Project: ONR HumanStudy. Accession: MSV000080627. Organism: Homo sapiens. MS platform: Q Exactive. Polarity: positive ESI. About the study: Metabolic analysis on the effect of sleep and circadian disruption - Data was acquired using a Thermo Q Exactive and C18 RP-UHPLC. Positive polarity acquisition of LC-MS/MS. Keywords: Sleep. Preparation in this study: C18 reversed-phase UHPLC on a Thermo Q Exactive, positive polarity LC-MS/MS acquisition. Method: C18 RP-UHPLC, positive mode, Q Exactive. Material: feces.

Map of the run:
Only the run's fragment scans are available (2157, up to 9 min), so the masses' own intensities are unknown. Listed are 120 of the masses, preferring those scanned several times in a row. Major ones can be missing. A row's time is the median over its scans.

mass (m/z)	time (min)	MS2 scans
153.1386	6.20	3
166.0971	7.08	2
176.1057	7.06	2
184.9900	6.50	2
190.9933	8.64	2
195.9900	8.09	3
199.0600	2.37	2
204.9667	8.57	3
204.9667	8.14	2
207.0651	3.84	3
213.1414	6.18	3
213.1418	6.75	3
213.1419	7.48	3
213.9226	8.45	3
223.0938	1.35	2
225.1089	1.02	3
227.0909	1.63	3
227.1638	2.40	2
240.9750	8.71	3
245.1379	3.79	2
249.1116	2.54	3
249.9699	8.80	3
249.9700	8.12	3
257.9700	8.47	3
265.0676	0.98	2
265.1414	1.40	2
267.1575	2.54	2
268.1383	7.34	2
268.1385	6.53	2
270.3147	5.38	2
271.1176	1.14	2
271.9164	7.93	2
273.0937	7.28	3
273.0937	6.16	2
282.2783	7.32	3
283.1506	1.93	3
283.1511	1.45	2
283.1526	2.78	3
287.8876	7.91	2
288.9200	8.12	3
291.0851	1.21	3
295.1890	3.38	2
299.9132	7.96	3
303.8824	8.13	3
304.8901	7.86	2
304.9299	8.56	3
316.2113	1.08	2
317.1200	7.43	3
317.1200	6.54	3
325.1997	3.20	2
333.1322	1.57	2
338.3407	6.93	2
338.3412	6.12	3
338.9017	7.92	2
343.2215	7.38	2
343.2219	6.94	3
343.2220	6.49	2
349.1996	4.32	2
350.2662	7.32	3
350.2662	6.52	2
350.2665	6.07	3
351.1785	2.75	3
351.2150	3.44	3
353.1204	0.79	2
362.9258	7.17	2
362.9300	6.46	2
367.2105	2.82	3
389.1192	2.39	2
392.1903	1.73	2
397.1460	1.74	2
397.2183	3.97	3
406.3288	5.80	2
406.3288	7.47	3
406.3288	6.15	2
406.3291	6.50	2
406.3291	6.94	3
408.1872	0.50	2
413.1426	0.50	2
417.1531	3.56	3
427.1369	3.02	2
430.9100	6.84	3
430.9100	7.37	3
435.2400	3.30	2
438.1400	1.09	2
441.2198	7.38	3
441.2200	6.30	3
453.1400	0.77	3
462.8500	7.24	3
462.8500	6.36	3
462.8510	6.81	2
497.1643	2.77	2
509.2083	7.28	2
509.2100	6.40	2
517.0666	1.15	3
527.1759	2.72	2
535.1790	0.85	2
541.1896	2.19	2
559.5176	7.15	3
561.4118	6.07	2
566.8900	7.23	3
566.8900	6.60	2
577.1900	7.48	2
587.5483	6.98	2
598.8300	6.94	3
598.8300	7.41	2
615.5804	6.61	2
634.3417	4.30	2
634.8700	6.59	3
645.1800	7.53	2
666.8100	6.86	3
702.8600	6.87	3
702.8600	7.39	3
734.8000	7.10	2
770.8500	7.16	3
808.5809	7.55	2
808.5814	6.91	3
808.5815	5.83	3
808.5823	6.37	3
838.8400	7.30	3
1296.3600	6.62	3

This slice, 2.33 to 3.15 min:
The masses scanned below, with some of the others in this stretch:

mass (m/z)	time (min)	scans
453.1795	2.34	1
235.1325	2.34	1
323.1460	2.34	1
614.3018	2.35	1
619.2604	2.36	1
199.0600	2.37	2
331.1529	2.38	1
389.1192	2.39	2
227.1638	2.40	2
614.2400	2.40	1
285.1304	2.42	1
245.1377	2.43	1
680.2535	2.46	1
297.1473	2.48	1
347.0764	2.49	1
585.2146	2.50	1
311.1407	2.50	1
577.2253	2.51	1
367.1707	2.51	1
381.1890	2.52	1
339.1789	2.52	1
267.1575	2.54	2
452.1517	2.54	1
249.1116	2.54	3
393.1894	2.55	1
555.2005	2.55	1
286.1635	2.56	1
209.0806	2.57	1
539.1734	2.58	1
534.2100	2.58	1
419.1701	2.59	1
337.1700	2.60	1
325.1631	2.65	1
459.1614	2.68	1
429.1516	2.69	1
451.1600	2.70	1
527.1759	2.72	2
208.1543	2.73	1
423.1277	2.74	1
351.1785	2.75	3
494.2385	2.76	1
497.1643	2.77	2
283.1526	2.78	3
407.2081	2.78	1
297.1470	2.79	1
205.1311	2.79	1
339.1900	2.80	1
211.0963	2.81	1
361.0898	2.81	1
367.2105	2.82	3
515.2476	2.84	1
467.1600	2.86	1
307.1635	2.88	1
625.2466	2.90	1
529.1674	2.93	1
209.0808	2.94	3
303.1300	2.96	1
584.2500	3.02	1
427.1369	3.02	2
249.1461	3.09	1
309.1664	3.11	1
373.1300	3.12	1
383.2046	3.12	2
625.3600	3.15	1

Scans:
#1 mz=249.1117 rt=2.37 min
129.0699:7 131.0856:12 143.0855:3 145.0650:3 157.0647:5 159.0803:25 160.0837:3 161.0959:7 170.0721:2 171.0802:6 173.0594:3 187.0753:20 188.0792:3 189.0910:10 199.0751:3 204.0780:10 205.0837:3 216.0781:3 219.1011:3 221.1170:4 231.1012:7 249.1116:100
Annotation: Composition C14H17O4+; not identified further.
Peak assignments: 129.0699 = C10H9+; 131.0856 = C10H11+; 143.0855 = C11H11+; 145.0650 = C10H9O+; 157.0647 = C11H9O+ (loss of C3H8O3); 159.0803 = C11H11O+ (loss of C3H6O3); 161.0959 = C11H13O+ (loss of C3H4O3); 171.0802 = C12H11O+ (loss of C2H6O3); 173.0594 = C11H9O2+ (loss of C3H8O2); 187.0753 = C12H11O2+ (loss of C2H6O2); 189.0910 = C12H13O2+ (loss of C2H4O2); 199.0751 = C13H11O2+; 219.1011 = C13H15O3+ (loss of CH2O); 221.1170 = C13H17O3+ (loss of CO); 231.1012 = C14H15O3+ (loss of H2O); 249.1116 = C14H17O4+ precursor

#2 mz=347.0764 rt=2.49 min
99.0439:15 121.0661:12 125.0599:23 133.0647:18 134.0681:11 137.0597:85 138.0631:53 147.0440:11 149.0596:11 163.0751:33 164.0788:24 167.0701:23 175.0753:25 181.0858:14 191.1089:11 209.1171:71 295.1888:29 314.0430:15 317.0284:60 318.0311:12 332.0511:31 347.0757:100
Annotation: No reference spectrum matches. No confident formula.

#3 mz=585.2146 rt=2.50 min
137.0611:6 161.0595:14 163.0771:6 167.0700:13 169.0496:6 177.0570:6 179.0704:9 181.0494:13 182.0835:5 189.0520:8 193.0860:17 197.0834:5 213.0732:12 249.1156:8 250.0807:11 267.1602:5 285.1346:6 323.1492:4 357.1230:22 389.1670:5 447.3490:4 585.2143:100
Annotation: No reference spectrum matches. No confident formula.

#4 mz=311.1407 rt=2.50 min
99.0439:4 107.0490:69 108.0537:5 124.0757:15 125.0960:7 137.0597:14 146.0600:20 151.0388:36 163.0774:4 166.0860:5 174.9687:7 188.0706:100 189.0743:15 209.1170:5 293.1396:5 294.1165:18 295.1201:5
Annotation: Likely formula C18H18N2O3 ([M+H]+, ion C18H19N2O3+).
Peak assignments: 99.0439 = C5H7O2+; 107.0490 = C7H7O+; 124.0757 = C7H10NO+; 125.0960 = C8H13O+; 137.0597 = C8H9O2+; 146.0600 = C9H8NO+; 151.0388 = C8H7O3+; 166.0860 = C9H12NO2+; 188.0706 = C11H10NO2+
Chance of each structure for C18H18N2O3 [M+H]+: O=C(O)C(Cc1c[nH]c2ccccc12)NCc1ccc(O)cc1: 0.14; something else: 0.86

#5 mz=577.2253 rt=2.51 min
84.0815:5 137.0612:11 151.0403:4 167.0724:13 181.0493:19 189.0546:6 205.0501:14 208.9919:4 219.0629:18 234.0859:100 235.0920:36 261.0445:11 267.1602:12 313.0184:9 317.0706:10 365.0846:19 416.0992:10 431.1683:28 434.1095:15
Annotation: Likely formula C27H38O12 ([M+Na]+, ion C27H38NaO12+).
Peak assignments: 151.0403 = C8H7O3+; 181.0493 = C9H9O4+; 189.0546 = C11H9O3+; 205.0501 = C11H9O4+; 219.0629 = C10H12NaO4+; 261.0445 = C6H13O11+; 267.1602 = C15H23O4+; 317.0706 = C9H17O12+; 431.1683 = C21H28NaO8+

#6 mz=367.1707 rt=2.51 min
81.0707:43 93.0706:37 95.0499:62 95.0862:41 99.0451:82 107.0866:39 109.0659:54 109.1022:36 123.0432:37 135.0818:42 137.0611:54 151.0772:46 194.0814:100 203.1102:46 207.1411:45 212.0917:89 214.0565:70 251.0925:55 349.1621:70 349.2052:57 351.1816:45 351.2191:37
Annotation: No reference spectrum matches. No confident formula. Precursor loses H2O to 349.1621. Low-mass fragments fit 109.1022 C8H13+, 109.0659 C7H9O+, 107.0866 C8H11+, 99.0451 C5H7O2+, 95.0862 C7H11+, 95.0499 C6H7O+, 93.0706 C7H9+, 81.0707 C6H9+.

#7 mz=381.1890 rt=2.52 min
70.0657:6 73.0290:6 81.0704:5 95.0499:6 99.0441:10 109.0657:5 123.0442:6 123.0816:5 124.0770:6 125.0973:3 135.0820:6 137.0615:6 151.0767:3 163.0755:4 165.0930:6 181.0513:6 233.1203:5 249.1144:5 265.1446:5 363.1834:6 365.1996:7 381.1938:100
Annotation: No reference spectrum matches. No confident formula. Low-mass fragments fit 125.0973 C8H13O+, 124.0770 C7H10NO+, 123.0816 C8H11O+, 109.0657 C7H9O+, 81.0704 C6H9+, 73.0290 C3H5O2+, 70.0657 C4H8N+. Often a marker: 70.0657 (proline immonium); isomers are possible.

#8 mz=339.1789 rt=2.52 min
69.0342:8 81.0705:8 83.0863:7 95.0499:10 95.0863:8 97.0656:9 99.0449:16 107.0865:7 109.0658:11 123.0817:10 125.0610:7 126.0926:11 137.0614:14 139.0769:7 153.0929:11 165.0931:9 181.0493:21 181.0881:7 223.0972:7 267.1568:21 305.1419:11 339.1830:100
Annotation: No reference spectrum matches. No confident formula. Low-mass fragments fit 126.0926 C7H12NO+, 125.0610 C7H9O2+, 123.0817 C8H11O+, 109.0658 C7H9O+, 107.0865 C8H11+, 99.0449 C5H7O2+, 95.0863 C7H11+, 83.0863 C6H11+, 81.0705 C6H9+.

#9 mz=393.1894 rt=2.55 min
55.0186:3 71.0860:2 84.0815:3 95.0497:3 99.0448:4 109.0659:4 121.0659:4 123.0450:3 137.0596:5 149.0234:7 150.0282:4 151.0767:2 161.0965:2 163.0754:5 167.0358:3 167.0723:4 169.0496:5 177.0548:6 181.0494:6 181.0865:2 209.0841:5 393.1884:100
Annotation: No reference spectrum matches. No confident formula. Low-mass fragments fit 123.0450 C7H7O2+, 121.0659 C8H9O+, 109.0659 C7H9O+, 84.0815 C5H10N+, 71.0860 C5H11+, 55.0186 C3H3O+. Often a marker: 84.0815 (lysine or pipecolate immonium); isomers are possible.

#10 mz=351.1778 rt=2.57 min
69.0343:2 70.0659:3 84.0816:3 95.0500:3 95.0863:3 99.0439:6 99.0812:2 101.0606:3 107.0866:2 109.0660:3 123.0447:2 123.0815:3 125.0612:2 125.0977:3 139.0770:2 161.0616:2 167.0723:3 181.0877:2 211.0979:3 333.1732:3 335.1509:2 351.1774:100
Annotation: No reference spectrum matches. No confident formula. Low-mass fragments fit 123.0815 C8H11O+, 109.0660 C7H9O+, 107.0866 C8H11+, 101.0606 C5H9O2+, 95.0863 C7H11+, 95.0500 C6H7O+, 84.0816 C5H10N+, 70.0659 C4H8N+, 69.0343 C4H5O+. Often a marker: 84.0816 (lysine or pipecolate immonium), 70.0659 (proline immonium); isomers are possible.

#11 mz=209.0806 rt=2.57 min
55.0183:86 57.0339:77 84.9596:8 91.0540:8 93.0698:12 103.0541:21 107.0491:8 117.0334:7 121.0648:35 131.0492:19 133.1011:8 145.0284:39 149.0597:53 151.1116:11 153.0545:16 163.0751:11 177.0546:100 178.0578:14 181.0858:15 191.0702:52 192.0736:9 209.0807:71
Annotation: Tentative: Sinapaldehyde (C11H12O4, [M+H]+), COc1cc(C=CC=O)cc(OC)c1O, or a close isomer. (Benzenoids > Phenols).
Peak assignments: 55.0183 = C3H3O+; 91.0540 = C7H7+; 93.0698 = C7H9+; 103.0541 = C8H7+; 107.0491 = C7H7O+; 117.0334 = C8H5O+ (loss of C3H8O3); 121.0648 = C8H9O+ (loss of C3H4O3); 131.0492 = C9H7O+ (loss of C2H6O3); 145.0284 = C9H5O2+; 149.0597 = C9H9O2+ (loss of C2H4O2); 153.0545 = C8H9O3+ (loss of C3H4O); 177.0546 = C10H9O3+ (loss of CH4O); 191.0702 = C11H11O3+ (loss of H2O); 209.0807 = C11H13O4+ precursor

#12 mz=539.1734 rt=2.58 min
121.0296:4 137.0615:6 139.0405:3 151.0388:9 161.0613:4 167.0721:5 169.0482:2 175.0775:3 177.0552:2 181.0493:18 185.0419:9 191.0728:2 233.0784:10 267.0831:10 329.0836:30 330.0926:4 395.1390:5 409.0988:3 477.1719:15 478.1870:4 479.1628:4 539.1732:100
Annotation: [M+Na]+ of C23H32O13; a weak lead is COc1cc(C=CCO)cc(OC)c1OC1OC(COC(=O)CC(C)(O)CC(=O)O)C(O)C(O)C1O or something close to it.
Peak assignments: 121.0296 = C7H5O2+; 151.0388 = C8H7O3+; 177.0552 = C10H9O3+; 181.0493 = C9H9O4+; 185.0419 = C6H10NaO5+; 233.0784 = C11H14NaO4+; 267.0831 = C11H16NaO6+; 329.0836 = C12H18NaO9+; 477.1719 = C22H30NaO10+ (loss of CH2O3); 539.1732 = C23H32NaO13+ precursor
Chance of each structure for C23H32O13 [M+Na]+: COc1cc(C=CCO)cc(OC)c1OC1OC(COC(=O)CC(C)(O)CC(=O)O)C(O)C(O)C1O: 0.32; COC(=O)CCc1ccc(OC)cc1OC1OC(COC(=O)CC(C)(O)CC(=O)O)C(O)C(O)C1O: 0.05; something else: 0.63

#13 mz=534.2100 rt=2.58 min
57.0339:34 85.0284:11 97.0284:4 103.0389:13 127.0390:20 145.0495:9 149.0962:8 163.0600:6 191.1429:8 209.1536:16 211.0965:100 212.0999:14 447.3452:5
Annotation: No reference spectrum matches. No confident formula. Low-mass fragments fit 103.0389 C4H7O3+, 85.0284 C4H5O2+, 57.0339 C3H5O+.

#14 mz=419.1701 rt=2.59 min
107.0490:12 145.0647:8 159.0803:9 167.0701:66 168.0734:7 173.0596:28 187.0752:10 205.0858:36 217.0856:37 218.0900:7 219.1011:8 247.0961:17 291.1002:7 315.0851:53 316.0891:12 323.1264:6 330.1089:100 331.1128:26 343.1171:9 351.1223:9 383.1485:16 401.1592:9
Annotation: Tentatively syringaresinol, COc1cc(C2OCC3C(c4cc(OC)c(O)c(OC)c4)OCC23)cc(OC)c1O (C22H26O8, [M+H]+).
Peak assignments: 107.0490 = C7H7O+; 145.0647 = C10H9O+; 159.0803 = C11H11O+; 167.0701 = C9H11O3+; 173.0596 = C11H9O2+; 187.0752 = C12H11O2+; 205.0858 = C12H13O3+; 217.0856 = C13H13O3+; 219.1011 = C13H15O3+; 247.0961 = C14H15O4+; 291.1002 = C19H15O3+; 315.0851 = C17H15O6+; 323.1264 = C20H19O4+; 343.1171 = C19H19O6+ (loss of C3H8O2); 351.1223 = C21H19O5+; 383.1485 = C22H23O6+ (loss of 2 H2O); 401.1592 = C22H25O7+ (loss of H2O)
Chance of each structure for C22H26O8 [M+H]+: syringaresinol, COc1cc(C2OCC3C(c4cc(OC)c(O)c(OC)c4)OCC23)cc(OC)c1O: 0.67; something else: 0.33

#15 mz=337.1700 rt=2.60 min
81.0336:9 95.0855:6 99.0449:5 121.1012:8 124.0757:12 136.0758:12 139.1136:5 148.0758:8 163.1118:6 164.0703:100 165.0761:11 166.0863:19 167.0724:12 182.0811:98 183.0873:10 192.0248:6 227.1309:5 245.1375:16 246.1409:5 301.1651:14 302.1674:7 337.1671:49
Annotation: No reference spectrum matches. Ranked ion formulas (unconfirmed): C16H25N4O2S+ 0.09. Low-mass fragments fit 121.1012 C9H13+, 95.0855 C7H11+.

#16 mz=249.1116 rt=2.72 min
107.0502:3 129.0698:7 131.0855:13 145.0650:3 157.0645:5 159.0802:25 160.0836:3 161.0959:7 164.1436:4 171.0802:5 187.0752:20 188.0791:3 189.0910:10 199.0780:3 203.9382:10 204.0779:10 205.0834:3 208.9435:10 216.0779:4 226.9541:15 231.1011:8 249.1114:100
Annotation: Composition C14H17O4+; not identified further.
Peak assignments: 107.0502 = C7H7O+; 129.0698 = C10H9+; 131.0855 = C10H11+; 145.0650 = C10H9O+; 157.0645 = C11H9O+ (loss of C3H8O3); 159.0802 = C11H11O+ (loss of C3H6O3); 161.0959 = C11H13O+ (loss of C3H4O3); 171.0802 = C12H11O+ (loss of C2H6O3); 187.0752 = C12H11O2+ (loss of C2H6O2); 189.0910 = C12H13O2+ (loss of C2H4O2); 231.1011 = C14H15O3+ (loss of H2O); 249.1114 = C14H17O4+ precursor

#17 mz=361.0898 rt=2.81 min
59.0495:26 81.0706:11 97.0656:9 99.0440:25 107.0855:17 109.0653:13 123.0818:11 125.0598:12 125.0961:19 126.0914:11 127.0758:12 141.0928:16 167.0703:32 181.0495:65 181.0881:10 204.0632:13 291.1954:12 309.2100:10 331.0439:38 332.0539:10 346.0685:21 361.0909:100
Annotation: The ion at 181.0495 would be the monomer if this is a proton-bound dimer. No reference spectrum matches. Ranked ion formulas (unconfirmed): C12H18N4O7P+ 0.12. Low-mass fragments fit 123.0818 C8H11O+, 107.0855 C8H11+, 81.0706 C6H9+, 59.0495 C3H7O+.

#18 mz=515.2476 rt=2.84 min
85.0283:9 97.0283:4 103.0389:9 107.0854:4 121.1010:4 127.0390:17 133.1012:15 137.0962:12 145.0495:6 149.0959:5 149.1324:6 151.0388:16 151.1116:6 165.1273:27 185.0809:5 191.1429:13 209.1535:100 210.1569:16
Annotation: Likely formula C25H38O11 ([M+H]+, ion C25H39O11+). Likely class: Saccharolipids.
Peak assignments: 85.0283 = C4H5O2+; 97.0283 = C5H5O2+; 103.0389 = C4H7O3+; 107.0854 = C8H11+; 121.1010 = C9H13+; 127.0390 = C6H7O3+; 133.1012 = C10H13+; 137.0962 = C9H13O+; 145.0495 = C6H9O4+; 149.0959 = C10H13O+; 149.1324 = C11H17+; 151.0388 = C8H7O3+; 151.1116 = C10H15O+; 165.1273 = C11H17O+; 185.0809 = C9H13O4+; 191.1429 = C13H19O+; 209.1535 = C13H21O2+
Chance of each structure for C25H38O11 [M+H]+: CC1=CC(=O)CC(C)(C)C1C=CC(C)OC1OC(CO)C(O)C(OC(=O)CC(C)(O)CC(=O)O)C1O (in silico): 0.06; CC1=CC(=O)CC(C)(C)C1C=CC(C)OC1OC(COC(=O)CC(C)(O)CC(=O)O)C(O)C(O)C1O (in silico): 0.05; something else: 0.89

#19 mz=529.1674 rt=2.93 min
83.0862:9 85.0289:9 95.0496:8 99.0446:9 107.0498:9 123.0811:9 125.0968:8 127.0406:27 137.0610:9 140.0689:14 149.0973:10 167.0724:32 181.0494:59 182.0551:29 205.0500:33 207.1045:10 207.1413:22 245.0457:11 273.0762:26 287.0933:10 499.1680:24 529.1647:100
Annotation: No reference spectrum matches. No confident formula. Low-mass fragments fit 85.0289 C4H5O2+, 83.0862 C6H11+.

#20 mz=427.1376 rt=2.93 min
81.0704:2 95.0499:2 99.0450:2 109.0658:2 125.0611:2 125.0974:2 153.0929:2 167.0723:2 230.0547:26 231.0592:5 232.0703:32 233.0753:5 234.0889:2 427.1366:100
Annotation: Likely formula C21H24O8 ([M+Na]+, ion C21H24NaO8+).
Peak assignments: 81.0704 = C6H9+; 95.0499 = C6H7O+; 99.0450 = C5H7O2+; 109.0658 = C7H9O+; 125.0974 = C8H13O+; 427.1366 = C21H24NaO8+ precursor
Chance of each structure for C21H24O8 [M+Na]+: COC(=O)C=Cc1ccc(OC(CO)C(O)c2ccc(O)c(OC)c2)c(OC)c1: 0.07; armaosigenin, COc1cc(C(O)C(CO)Oc2c(OC)cc(C=CC=O)cc2OC)ccc1O: 0.05; something else: 0.88

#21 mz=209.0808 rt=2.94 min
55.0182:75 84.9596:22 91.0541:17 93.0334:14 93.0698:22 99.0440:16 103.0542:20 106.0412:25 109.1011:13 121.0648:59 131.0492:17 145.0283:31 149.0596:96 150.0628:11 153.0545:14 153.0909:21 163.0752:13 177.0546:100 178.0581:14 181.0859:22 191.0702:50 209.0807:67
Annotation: [M+H]+ of C11H12O4. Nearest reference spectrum Sinapaldehyde, COc1cc(C=CC=O)cc(OC)c1O; the fit is partial, so an isomer is as likely. (Benzenoids / Phenols).
Peak assignments: 55.0182 = C3H3O+; 91.0541 = C7H7+; 93.0698 = C7H9+; 103.0542 = C8H7+; 121.0648 = C8H9O+ (loss of C3H4O3); 131.0492 = C9H7O+ (loss of C2H6O3); 145.0283 = C9H5O2+; 149.0596 = C9H9O2+ (loss of C2H4O2); 153.0545 = C8H9O3+ (loss of C3H4O); 177.0546 = C10H9O3+ (loss of CH4O); 191.0702 = C11H11O3+ (loss of H2O); 209.0807 = C11H13O4+ precursor

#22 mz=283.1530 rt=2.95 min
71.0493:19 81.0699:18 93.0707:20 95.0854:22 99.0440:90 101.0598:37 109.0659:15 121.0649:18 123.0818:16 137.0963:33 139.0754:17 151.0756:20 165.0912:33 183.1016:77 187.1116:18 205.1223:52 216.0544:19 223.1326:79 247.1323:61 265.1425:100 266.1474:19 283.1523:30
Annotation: Composition C15H23O5+; not identified further.
Peak assignments: 71.0493 = C4H7O+; 81.0699 = C6H9+; 93.0707 = C7H9+; 95.0854 = C7H11+; 99.0440 = C5H7O2+; 101.0598 = C5H9O2+; 109.0659 = C7H9O+; 121.0649 = C8H9O+; 123.0818 = C8H11O+; 137.0963 = C9H13O+; 139.0754 = C8H11O2+; 151.0756 = C9H11O2+; 165.0912 = C10H13O2+; 183.1016 = C10H15O3+; 187.1116 = C13H15O+; 205.1223 = C13H17O2+ (loss of C2H6O3); 223.1326 = C13H19O3+ (loss of C2H4O2); 247.1323 = C15H19O3+ (loss of 2 H2O); 265.1425 = C15H21O4+ (loss of H2O); 283.1523 = C15H23O5+ precursor

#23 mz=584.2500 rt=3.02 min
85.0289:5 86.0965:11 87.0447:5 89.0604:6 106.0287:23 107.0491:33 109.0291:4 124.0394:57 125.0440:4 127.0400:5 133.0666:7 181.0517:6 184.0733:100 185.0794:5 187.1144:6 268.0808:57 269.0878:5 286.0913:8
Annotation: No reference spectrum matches. Ranked ion formulas (unconfirmed): C31H38NO10+ 0.30. Low-mass fragments fit 89.0604 C4H9O2+, 86.0965 C5H12N+, 85.0289 C4H5O2+.

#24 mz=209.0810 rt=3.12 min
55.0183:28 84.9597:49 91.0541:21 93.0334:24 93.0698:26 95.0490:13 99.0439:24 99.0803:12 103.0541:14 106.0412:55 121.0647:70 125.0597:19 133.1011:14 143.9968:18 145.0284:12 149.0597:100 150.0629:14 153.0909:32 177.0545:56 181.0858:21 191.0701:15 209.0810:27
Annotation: Composition C11H13O4+; not identified further.
Peak assignments: 55.0183 = C3H3O+; 91.0541 = C7H7+; 93.0334 = C6H5O+; 93.0698 = C7H9+; 95.0490 = C6H7O+; 99.0439 = C5H7O2+; 103.0541 = C8H7+; 121.0647 = C8H9O+ (loss of C3H4O3); 125.0597 = C7H9O2+ (loss of C4H4O2); 145.0284 = C9H5O2+; 149.0597 = C9H9O2+ (loss of C2H4O2); 153.0909 = C9H13O2+ (loss of C2O2); 177.0545 = C10H9O3+ (loss of CH4O); 181.0858 = C10H13O3+ (loss of CO); 191.0701 = C11H11O3+ (loss of H2O); 209.0810 = C11H13O4+ precursor

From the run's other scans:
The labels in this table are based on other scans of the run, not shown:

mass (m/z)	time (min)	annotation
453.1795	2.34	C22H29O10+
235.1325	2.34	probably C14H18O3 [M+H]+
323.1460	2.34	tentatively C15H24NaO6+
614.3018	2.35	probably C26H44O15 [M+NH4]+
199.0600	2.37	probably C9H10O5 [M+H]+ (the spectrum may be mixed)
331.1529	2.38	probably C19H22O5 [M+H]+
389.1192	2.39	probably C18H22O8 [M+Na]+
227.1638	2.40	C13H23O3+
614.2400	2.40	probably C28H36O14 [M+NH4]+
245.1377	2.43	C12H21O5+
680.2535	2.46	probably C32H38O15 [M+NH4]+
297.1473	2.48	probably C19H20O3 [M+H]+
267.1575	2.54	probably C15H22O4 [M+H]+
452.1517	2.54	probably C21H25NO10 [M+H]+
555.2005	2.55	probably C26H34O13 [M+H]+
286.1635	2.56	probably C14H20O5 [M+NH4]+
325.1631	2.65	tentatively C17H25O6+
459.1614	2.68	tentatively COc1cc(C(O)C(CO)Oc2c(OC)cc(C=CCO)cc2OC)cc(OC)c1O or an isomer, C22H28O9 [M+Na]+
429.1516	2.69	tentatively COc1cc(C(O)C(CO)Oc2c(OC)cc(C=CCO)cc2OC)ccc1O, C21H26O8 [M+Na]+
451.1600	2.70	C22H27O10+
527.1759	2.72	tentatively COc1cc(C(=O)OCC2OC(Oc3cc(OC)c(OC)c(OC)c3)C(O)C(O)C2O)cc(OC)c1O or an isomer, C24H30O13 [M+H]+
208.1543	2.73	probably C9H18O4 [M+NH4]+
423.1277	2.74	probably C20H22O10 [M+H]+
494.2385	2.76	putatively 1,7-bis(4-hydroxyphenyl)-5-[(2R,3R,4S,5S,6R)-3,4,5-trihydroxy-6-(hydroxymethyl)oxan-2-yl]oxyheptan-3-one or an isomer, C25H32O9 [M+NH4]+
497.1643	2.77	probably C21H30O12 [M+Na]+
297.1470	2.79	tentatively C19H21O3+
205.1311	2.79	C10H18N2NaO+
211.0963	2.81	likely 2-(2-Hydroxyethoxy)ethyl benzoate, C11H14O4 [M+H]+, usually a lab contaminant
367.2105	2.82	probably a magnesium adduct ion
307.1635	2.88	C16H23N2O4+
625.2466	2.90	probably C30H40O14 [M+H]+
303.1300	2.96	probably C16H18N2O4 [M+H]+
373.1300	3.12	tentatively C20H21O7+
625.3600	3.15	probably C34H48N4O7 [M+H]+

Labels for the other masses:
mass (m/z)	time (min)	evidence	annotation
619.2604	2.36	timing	probably [M+Na]+ of the molecule that gives 614.3018 (C26H44O15)
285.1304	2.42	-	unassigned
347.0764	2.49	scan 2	unassigned
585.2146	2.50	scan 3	unassigned
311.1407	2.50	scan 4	probably C18H18N2O3 [M+H]+
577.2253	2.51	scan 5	probably C27H38O12 [M+Na]+
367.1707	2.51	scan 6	unassigned
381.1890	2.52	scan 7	unassigned
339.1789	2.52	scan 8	unassigned
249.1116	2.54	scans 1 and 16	C14H17O4+
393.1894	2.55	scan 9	unassigned
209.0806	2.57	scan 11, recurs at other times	tentatively Sinapaldehyde or an isomer, C11H12O4 [M+H]+ (perhaps background, or a peak's tail)
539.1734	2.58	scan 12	tentatively COc1cc(C=CCO)cc(OC)c1OC1OC(COC(=O)CC(C)(O)CC(=O)O)C(O)C(O)C1O or an isomer, C23H32O13 [M+Na]+
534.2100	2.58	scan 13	unassigned
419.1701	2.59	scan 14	tentatively syringaresinol, C22H26O8 [M+H]+
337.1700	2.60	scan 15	unassigned
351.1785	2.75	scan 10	unassigned
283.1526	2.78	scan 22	C15H23O5+
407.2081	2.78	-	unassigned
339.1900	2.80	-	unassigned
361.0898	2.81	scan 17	unassigned
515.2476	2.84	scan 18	probably C25H38O11 [M+H]+
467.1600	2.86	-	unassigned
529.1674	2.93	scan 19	unassigned
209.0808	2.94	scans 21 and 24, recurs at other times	tentatively Sinapaldehyde or an isomer, C11H12O4 [M+H]+ (perhaps background, or a peak's tail)
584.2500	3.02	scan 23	unassigned
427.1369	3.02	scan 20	probably C21H24O8 [M+Na]+
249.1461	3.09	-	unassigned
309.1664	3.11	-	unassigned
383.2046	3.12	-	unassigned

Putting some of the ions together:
- At 2.35 min, 2 masses probably come from one molecule, C26H44O15: 614.3018 [M+NH4]+ and 619.2604 [M+Na]+.